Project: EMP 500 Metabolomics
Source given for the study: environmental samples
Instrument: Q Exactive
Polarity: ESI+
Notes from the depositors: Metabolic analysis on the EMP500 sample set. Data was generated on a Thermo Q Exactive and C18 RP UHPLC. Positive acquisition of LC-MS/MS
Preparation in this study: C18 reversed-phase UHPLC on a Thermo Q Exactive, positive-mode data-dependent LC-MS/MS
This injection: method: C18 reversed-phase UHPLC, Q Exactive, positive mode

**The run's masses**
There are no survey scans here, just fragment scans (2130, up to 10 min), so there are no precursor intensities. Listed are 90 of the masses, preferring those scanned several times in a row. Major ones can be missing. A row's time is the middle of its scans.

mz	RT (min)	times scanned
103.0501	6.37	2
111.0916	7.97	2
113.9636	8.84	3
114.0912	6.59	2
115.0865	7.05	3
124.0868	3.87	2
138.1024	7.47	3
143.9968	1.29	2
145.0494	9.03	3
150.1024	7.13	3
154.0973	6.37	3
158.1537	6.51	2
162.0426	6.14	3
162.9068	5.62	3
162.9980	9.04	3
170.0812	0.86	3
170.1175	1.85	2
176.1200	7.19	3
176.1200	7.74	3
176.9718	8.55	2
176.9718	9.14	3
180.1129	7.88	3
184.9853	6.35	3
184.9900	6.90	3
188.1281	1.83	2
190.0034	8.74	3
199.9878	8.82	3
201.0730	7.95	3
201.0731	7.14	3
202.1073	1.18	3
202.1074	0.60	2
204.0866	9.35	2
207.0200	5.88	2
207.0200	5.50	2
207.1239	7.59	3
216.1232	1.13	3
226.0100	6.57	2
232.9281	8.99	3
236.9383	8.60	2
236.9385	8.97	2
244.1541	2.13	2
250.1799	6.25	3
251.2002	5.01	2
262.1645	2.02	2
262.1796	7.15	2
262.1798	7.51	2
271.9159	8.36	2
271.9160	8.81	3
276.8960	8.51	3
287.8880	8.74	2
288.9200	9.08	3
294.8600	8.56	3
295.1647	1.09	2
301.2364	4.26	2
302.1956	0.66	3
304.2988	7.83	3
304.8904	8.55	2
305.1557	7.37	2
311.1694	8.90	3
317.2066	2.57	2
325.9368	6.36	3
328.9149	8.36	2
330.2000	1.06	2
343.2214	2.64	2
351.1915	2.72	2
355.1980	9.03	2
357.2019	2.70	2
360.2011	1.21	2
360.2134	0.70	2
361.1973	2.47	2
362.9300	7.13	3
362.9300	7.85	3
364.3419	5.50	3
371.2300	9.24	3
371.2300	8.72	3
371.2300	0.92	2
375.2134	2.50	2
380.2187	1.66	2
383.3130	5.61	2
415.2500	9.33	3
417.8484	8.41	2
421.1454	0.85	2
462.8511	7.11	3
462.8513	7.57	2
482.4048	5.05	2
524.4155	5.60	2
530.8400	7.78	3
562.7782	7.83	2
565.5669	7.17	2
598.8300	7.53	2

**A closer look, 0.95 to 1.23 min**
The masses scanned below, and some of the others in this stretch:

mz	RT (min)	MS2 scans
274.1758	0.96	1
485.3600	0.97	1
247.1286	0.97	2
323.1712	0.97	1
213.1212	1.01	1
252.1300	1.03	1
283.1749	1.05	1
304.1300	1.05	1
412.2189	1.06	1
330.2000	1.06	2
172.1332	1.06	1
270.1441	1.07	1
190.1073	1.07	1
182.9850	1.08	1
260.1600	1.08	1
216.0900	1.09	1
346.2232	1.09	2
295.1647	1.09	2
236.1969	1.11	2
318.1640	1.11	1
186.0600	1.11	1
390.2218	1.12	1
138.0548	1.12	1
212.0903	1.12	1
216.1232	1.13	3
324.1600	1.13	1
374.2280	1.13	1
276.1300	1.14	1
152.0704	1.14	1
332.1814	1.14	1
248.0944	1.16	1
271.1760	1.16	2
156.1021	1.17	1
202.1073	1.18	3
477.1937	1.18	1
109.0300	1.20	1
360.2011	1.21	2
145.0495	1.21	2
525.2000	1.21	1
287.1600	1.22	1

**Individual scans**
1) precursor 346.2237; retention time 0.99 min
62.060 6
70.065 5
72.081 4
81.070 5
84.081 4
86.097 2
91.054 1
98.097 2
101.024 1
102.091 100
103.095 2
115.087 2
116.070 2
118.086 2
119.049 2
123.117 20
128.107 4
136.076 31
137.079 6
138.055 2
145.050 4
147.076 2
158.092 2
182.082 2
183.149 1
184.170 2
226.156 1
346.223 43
Likely formula C17H31NO6 ([M+H]+, ion C17H32NO6+). (p = 0.95).
Candidates for C17H31NO6 [M+H]+, with the chance of each: CC1(C)CC(OC(=O)CCC(=O)OCCO)CC(C)(C)N1CCO (in silico), p=0.16; CC1(C)CC(OCCOC(=O)CCC(=O)O)CC(C)(C)N1CCO (in silico), p=0.05; none of these, p=0.79
Annotated peaks: m/z 346.223 precursor; m/z 145.050 C6H9O4+; m/z 136.076 C8H10NO+; m/z 123.117 C9H15+; m/z 102.091 C5H12NO+; m/z 81.070 C6H9+; m/z 70.065 C4H8N+; m/z 62.060 C2H8NO+

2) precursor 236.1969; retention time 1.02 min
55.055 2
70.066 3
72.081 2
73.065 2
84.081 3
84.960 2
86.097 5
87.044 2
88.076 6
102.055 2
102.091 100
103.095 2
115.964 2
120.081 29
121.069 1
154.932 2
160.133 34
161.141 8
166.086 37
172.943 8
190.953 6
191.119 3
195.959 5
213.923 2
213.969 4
Small ions: 160.133 C8H18NO2+, 102.091 C5H12NO+, 88.076 C4H10NO+. No formula scored well. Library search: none.

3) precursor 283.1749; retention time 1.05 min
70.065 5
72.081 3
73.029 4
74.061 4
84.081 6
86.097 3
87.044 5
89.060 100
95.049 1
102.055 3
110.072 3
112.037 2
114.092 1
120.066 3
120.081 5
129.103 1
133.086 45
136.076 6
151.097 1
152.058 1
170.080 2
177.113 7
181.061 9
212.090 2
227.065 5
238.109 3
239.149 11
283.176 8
[M+H]+ of C12H26O7; best candidate, uncertain: Hexaethylene glycol, OCCOCCOCCOCCOCCOCCO. This scan alone may not settle the call. (p = 0.52).
Candidates for C12H26O7 [M+H]+, with the chance of each: Hexaethylene glycol, OCCOCCOCCOCCOCCOCCO, p=0.52; none of these, p=0.48
Annotated peaks: m/z 283.176 precursor; m/z 239.149 C10H23O6+ loss of C2H4O; m/z 177.113 C8H17O4+ loss of C4H10O3; m/z 133.086 C6H13O3+ loss of C6H14O4; m/z 89.060 C4H9O2+ loss of C8H18O5; m/z 87.044 C4H7O2+

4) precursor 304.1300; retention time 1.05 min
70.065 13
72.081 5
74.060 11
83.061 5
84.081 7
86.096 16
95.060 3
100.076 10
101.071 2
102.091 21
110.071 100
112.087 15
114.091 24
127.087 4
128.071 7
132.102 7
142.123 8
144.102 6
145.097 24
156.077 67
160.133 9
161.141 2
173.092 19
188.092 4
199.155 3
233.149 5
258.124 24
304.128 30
Likely formula C15H17N3O4 ([M+H]+, ion C15H18N3O4+). (p = 0.93). Class: Carboxylic acids and derivatives.
Candidates for C15H17N3O4 [M+H]+, with the chance of each: COc1ccc(CC(=O)NC(Cc2cnc[nH]2)C(=O)O)cc1, p=0.09; O=C(CCc1ccc(O)cc1)NC(Cc1cnc[nH]1)C(=O)O (in silico), p=0.04; O=C(NC(Cc1cnc[nH]1)C(=O)O)C(O)Cc1ccccc1 (in silico), p=0.04; none of these, p=0.83
Annotated peaks: m/z 304.128 precursor; m/z 258.124 C14H16N3O2+ loss of CH2O2; m/z 188.092 C8H14NO4+ loss of C7H4N2; m/z 173.092 C7H13N2O3+ loss of C8H5NO; m/z 156.077 C6H10N3O2+ loss of C9H8O2; m/z 145.097 C6H13N2O2+ loss of C9H5NO2; m/z 144.102 C7H14NO2+ loss of C8H4N2O2; m/z 128.071 C6H10NO2+ loss of C9H8N2O2; m/z 114.091 C6H12NO+ loss of C9H6N2O3; m/z 112.087 C5H10N3+ loss of C10H8O4; m/z 110.071 C5H8N3+ loss of C10H10O4; m/z 102.091 C5H12NO+; m/z 100.076 C5H10NO+; m/z 86.096 C5H12N+; m/z 84.081 C5H10N+; m/z 83.061 C4H7N2+; m/z 74.060 C3H8NO+; m/z 72.081 C4H10N+; m/z 70.065 C4H8N+

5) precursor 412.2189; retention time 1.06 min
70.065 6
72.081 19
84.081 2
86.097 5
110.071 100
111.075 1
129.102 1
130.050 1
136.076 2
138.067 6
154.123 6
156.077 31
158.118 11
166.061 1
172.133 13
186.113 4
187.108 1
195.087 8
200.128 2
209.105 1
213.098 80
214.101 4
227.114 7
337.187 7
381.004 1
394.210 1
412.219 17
Likely formula C18H29N5O6 ([M+H]+, ion C18H30N5O6+). (p = 0.99). Class: Polypeptides.
Candidates for C18H29N5O6 [M+H]+, with the chance of each: CCC(O)CC(=O)NC(C(=O)NC(Cc1cnc[nH]1)C(=O)NCC(=O)O)C(C)C (in silico), p=0.15; none of these, p=0.85
Annotated peaks: m/z 412.219 precursor; m/z 337.187 C16H25N4O4+ loss of C2H5NO2; m/z 227.114 C9H15N4O3+ loss of C9H15NO3; m/z 213.098 C8H13N4O3+ loss of C10H17NO3; m/z 186.113 C9H16NO3+; m/z 172.133 C9H18NO2+; m/z 158.118 C8H16NO2+; m/z 156.077 C6H10N3O2+; m/z 154.123 C9H16NO+; m/z 138.067 C6H8N3O+; m/z 110.071 C5H8N3+; m/z 86.097 C5H12N+; m/z 72.081 C4H10N+; m/z 70.065 C4H8N+

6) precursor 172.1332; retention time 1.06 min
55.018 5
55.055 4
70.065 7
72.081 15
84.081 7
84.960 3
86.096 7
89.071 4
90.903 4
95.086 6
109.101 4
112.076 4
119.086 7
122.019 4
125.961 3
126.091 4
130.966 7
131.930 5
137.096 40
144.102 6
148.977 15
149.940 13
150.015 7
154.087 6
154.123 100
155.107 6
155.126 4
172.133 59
Tentative: gabapentin (C9H17NO2, [M+H]+), NCC1(CC(=O)O)CCCCC1, or a close isomer.
Annotated peaks: m/z 172.133 precursor; m/z 155.107 C9H15O2+ loss of NH3; m/z 154.123 C9H16NO+ loss of H2O; m/z 137.096 C9H13O+ loss of H2O + NH3; m/z 119.086 C9H11+ loss of 2 H2O + NH3; m/z 109.101 C8H13+ loss of CH5NO2; m/z 95.086 C7H11+ loss of C2H7NO2; m/z 55.018 C3H3O+ loss of C6H15NO

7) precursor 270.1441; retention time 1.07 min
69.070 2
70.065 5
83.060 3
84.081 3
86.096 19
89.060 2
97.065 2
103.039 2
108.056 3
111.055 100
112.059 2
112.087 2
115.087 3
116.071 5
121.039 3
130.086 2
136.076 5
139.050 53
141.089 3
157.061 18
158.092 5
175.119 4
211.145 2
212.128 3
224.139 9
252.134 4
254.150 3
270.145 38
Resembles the [M+H]+ spectrum of Histidinyl-Leucine (CC(C)CC(NC(=O)C(N)Cc1c[nH]cn1)C(=O)O, m/z 269.1608); the precursor differs by +O -HN. Likely C12H19N3O4, observed as [M+H]+. The formula is firmer than the structure.
Annotated peaks: m/z 270.145 precursor; m/z 252.134 C12H18N3O3+ loss of H2O; m/z 224.139 C11H18N3O2+ loss of CH2O2; m/z 212.128 C11H18NO3+ loss of CH2N2O; m/z 211.145 C11H19N2O2+ loss of CHNO2; m/z 158.092 C6H12N3O2+ loss of C6H8O2; m/z 157.061 C6H9N2O3+ loss of C6H11NO; m/z 139.050 C6H7N2O2+ loss of C6H13NO2; m/z 136.076 C8H10NO+ loss of C4H10N2O3; m/z 130.086 C6H12NO2+ loss of C6H8N2O2; m/z 116.071 C5H10NO2+ loss of C7H10N2O2; m/z 112.087 C5H10N3+ loss of C7H10O4; m/z 111.055 C5H7N2O+ loss of C7H13NO3; m/z 86.096 C5H12N+ loss of C7H8N2O4; m/z 84.081 C5H10N+ loss of C7H10N2O4; m/z 83.060 C4H7N2+ loss of C8H13NO4; m/z 70.065 C4H8N+; m/z 69.070 C5H9+

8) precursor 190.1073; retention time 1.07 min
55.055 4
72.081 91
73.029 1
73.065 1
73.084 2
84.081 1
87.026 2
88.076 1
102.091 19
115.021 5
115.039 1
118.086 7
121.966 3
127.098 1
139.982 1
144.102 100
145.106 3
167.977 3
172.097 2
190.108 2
The ion is C8H16NO4+. (p = 1.00).
Annotated peaks: m/z 190.108 precursor; m/z 144.102 C7H14NO2+ loss of CH2O2; m/z 118.086 C5H12NO2+ loss of C3H4O2; m/z 102.091 C5H12NO+ loss of C3H4O3; m/z 72.081 C4H10N+ loss of C4H6O4; m/z 55.055 C4H7+ loss of C4H9NO4

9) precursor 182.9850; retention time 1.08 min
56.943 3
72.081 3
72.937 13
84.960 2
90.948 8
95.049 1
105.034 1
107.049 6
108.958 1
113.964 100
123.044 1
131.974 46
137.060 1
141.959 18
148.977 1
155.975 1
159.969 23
Reads as inorganic or metal-containing ion. (p = 0.80)

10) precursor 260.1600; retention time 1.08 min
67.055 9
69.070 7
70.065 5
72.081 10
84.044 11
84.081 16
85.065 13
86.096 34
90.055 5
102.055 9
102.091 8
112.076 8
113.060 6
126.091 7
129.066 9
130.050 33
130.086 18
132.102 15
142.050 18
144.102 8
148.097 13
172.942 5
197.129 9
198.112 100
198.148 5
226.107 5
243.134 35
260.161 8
Likely formula C11H21N3O4 ([M+H]+, ion C11H22N3O4+). (p = 0.93).
Annotated peaks: m/z 260.161 precursor; m/z 243.134 C11H19N2O4+ loss of NH3; m/z 198.112 C10H16NO3+ loss of CH6N2O; m/z 197.129 C10H17N2O2+ loss of CH5NO2; m/z 148.097 C6H14NO3+ loss of C5H8N2O; m/z 144.102 C7H14NO2+ loss of C4H8N2O2; m/z 142.050 C6H8NO3+ loss of C5H14N2O; m/z 132.102 C6H14NO2+ loss of C5H8N2O2; m/z 130.086 C6H12NO2+ loss of C5H10N2O2; m/z 130.050 C5H8NO3+ loss of C6H14N2O; m/z 129.066 C5H9N2O2+ loss of C6H13NO2; m/z 126.091 C7H12NO+ loss of C4H10N2O3; m/z 113.060 C6H9O2+ loss of C5H13N3O2; m/z 112.076 C6H10NO+ loss of C5H12N2O3; m/z 102.091 C5H12NO+ loss of C6H10N2O3; m/z 102.055 C4H8NO2+ loss of C7H14N2O2; m/z 90.055 C3H8NO2+ loss of C8H14N2O2; m/z 86.096 C5H12N+ loss of C6H10N2O4; m/z 85.065 C5H9O+ loss of C6H13N3O3; m/z 84.081 C5H10N+ loss of C6H12N2O4; m/z 84.044 C4H6NO+ loss of C7H16N2O3; m/z 72.081 C4H10N+ loss of C7H12N2O4; m/z 70.065 C4H8N+ loss of C7H14N2O4; m/z 69.070 C5H9+ loss of C6H13N3O4; m/z 67.055 C5H7+ loss of C6H15N3O4

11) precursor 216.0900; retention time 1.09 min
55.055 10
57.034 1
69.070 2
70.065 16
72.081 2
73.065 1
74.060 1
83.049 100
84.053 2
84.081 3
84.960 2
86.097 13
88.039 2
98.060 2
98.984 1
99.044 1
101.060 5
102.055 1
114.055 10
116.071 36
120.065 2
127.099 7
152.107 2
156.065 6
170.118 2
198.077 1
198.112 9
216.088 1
Small ions: 86.097 C5H12N+, 83.049 C5H7O+, 70.065 C4H8N+, 55.055 C4H7+. No formula scored well. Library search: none.

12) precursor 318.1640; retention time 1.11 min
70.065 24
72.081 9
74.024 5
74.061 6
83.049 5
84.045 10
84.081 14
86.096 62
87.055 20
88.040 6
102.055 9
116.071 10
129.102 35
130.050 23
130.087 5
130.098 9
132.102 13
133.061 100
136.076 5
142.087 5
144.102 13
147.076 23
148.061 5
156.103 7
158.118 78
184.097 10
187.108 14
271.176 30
Likely formula C13H23N3O6 ([M+H]+, ion C13H24N3O6+). This scan alone may not settle the call. (p = 0.83).
Annotated peaks: m/z 187.108 C8H15N2O3+ loss of C5H9NO3; m/z 184.097 C9H14NO3+ loss of C4H10N2O3; m/z 158.118 C8H16NO2+ loss of C5H8N2O4; m/z 156.103 C8H14NO2+ loss of C5H10N2O4; m/z 148.061 C5H10NO4+ loss of C8H14N2O2; m/z 147.076 C5H11N2O3+ loss of C8H13NO3; m/z 144.102 C7H14NO2+ loss of C6H10N2O4; m/z 136.076 C8H10NO+ loss of C5H14N2O5; m/z 133.061 C4H9N2O3+ loss of C9H15NO3; m/z 132.102 C6H14NO2+ loss of C7H10N2O4; m/z 130.098 C5H12N3O+ loss of C8H12O5; m/z 130.087 C6H12NO2+ loss of C7H12N2O4; m/z 130.050 C5H8NO3+ loss of C8H16N2O3; m/z 129.102 C6H13N2O+ loss of C7H11NO5; m/z 116.071 C5H10NO2+; m/z 102.055 C4H8NO2+; m/z 88.040 C3H6NO2+; m/z 87.055 C3H7N2O+; m/z 86.096 C5H12N+; m/z 84.081 C5H10N+; m/z 84.045 C4H6NO+; m/z 83.049 C5H7O+; m/z 74.061 C3H8NO+; m/z 74.024 C2H4NO2+; m/z 72.081 C4H10N+; m/z 70.065 C4H8N+

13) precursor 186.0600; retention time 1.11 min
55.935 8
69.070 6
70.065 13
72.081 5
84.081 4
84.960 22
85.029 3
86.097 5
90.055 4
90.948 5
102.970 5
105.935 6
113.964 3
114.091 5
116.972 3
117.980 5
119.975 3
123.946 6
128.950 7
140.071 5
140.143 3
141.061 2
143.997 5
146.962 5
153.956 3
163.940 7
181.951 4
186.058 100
Small ions: 114.091 C6H12NO+, 85.029 C4H5O2+, 84.081 C5H10N+, 72.081 C4H10N+, 70.065 C4H8N+, 69.070 C5H9+. No formula scored well. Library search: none.

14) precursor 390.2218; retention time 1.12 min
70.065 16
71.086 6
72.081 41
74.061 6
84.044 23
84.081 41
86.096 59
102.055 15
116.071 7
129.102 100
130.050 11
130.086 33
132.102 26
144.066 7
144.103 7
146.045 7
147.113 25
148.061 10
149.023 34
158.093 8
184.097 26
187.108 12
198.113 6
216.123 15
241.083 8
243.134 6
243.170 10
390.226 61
Small ions: 147.113 C6H15N2O2+, 144.103 C7H14NO2+, 144.066 C6H10NO3+, 130.050 C5H8NO3+, 116.071 C5H10NO2+, 102.055 C4H8NO2+, 86.096 C5H12N+, 84.081 C5H10N+, 84.044 C4H6NO+, 74.061 C3H8NO+, 72.081 C4H10N+, 71.086 C5H11+, 70.065 C4H8N+. No formula scored well. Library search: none.

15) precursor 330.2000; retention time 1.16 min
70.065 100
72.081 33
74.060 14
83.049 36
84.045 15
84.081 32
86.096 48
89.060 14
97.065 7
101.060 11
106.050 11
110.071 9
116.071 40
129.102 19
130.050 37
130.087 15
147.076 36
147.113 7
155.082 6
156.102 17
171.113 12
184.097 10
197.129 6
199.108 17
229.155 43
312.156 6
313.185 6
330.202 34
Ion formula probably C15H28N3O5+. (p = 0.74).
Annotated peaks: m/z 330.202 precursor; m/z 229.155 C11H21N2O3+ loss of C4H7NO2; m/z 199.108 C9H15N2O3+ loss of C6H13NO2; m/z 197.129 C10H17N2O2+ loss of C5H11NO3; m/z 184.097 C9H14NO3+ loss of C6H14N2O2; m/z 171.113 C8H15N2O2+ loss of C7H13NO3; m/z 156.102 C8H14NO2+ loss of C7H14N2O3; m/z 155.082 C7H11N2O2+ loss of C8H17NO3; m/z 147.113 C6H15N2O2+ loss of C9H13NO3; m/z 147.076 C5H11N2O3+ loss of C10H17NO2; m/z 130.087 C6H12NO2+; m/z 130.050 C5H8NO3+; m/z 129.102 C6H13N2O+; m/z 116.071 C5H10NO2+; m/z 110.071 C5H8N3+; m/z 106.050 C3H8NO3+; m/z 101.060 C5H9O2+; m/z 97.065 C6H9O+; m/z 89.060 C4H9O2+; m/z 86.096 C5H12N+; m/z 84.081 C5H10N+; m/z 84.045 C4H6NO+; m/z 83.049 C5H7O+; m/z 74.060 C3H8NO+; m/z 72.081 C4H10N+; m/z 70.065 C4H8N+

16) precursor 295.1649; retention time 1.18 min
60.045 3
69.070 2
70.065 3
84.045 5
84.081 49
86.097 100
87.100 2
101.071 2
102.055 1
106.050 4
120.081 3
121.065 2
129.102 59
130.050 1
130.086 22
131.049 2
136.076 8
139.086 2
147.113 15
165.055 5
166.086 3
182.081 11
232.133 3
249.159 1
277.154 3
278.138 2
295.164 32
Likely formula C15H22N2O4 ([M+H]+, ion C15H23N2O4+). (p = 0.92).
Annotated peaks: m/z 295.164 precursor; m/z 182.081 C9H12NO3+ loss of C6H11NO; m/z 165.055 C9H9O3+ loss of C6H14N2O; m/z 147.113 C6H15N2O2+ loss of C9H8O2; m/z 136.076 C8H10NO+ loss of C7H13NO3; m/z 130.086 C6H12NO2+ loss of C9H11NO2; m/z 129.102 C6H13N2O+ loss of C9H10O3; m/z 86.097 C5H12N+; m/z 84.081 C5H10N+; m/z 84.045 C4H6NO+

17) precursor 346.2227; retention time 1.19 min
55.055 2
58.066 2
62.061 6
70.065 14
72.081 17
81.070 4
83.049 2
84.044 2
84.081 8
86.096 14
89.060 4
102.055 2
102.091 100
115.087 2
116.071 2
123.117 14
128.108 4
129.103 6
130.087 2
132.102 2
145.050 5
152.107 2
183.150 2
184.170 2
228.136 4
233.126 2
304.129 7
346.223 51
Likely formula C17H31NO6 ([M+H]+, ion C17H32NO6+). (p = 0.93).
Candidates for C17H31NO6 [M+H]+, with the chance of each: CC1(C)CC(OC(=O)CCC(=O)OCCO)CC(C)(C)N1CCO (in silico), p=0.16; CC1(C)CC(OCCOC(=O)CCC(=O)O)CC(C)(C)N1CCO (in silico), p=0.05; none of these, p=0.79
Annotated peaks: m/z 346.223 precursor; m/z 145.050 C6H9O4+; m/z 123.117 C9H15+; m/z 102.091 C5H12NO+; m/z 86.096 C5H12N+; m/z 84.081 C5H10N+; m/z 72.081 C4H10N+; m/z 70.065 C4H8N+; m/z 62.061 C2H8NO+

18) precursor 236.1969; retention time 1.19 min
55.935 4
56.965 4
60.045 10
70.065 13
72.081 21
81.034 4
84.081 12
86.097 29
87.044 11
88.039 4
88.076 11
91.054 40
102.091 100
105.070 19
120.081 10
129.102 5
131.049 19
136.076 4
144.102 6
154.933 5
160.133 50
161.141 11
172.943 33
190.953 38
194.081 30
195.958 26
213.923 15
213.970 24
Small ions: 160.133 C8H18NO2+, 88.076 C4H10NO+, 86.097 C5H12N+, 84.081 C5H10N+, 72.081 C4H10N+, 70.065 C4H8N+, 60.045 C2H6NO+. No formula scored well. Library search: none.

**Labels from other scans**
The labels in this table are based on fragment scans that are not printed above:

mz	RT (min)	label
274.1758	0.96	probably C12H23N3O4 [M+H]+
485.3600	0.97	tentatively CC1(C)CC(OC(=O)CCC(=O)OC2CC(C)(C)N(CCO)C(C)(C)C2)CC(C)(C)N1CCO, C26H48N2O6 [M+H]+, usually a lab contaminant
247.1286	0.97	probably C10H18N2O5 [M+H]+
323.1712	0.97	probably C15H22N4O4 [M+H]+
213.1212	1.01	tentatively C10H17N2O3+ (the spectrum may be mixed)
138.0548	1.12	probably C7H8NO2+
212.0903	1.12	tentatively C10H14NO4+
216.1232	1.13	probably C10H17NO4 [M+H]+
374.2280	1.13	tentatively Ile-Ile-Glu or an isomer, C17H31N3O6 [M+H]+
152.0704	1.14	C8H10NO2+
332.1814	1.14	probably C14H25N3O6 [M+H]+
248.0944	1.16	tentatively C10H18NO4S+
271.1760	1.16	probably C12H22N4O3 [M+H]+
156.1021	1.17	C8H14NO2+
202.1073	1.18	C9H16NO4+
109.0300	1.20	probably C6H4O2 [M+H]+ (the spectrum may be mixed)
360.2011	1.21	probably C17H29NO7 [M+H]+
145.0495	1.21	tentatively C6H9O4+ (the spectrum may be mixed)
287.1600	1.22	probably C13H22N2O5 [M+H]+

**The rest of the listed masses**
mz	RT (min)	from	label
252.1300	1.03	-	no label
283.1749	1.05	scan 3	tentatively Hexaethylene glycol, C12H26O7 [M+H]+, usually a lab contaminant
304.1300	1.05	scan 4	probably C15H17N3O4 [M+H]+
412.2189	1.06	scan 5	probably C18H29N5O6 [M+H]+
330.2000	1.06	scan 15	tentatively C15H28N3O5+
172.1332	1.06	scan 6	tentatively gabapentin or an isomer, C9H17NO2 [M+H]+
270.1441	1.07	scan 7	probably C12H19N3O4 [M+H]+
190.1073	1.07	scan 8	C8H16NO4+
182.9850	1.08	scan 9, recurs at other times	probably an inorganic or metal-containing ion (perhaps background, or a peak's tail)
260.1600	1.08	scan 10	probably C11H21N3O4 [M+H]+
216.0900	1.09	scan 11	no label
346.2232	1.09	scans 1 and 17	probably C17H31NO6 [M+H]+
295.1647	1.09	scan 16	probably C15H22N2O4 [M+H]+
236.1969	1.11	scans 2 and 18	no label
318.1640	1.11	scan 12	probably C13H23N3O6 [M+H]+
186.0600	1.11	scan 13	no label
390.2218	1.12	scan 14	no label
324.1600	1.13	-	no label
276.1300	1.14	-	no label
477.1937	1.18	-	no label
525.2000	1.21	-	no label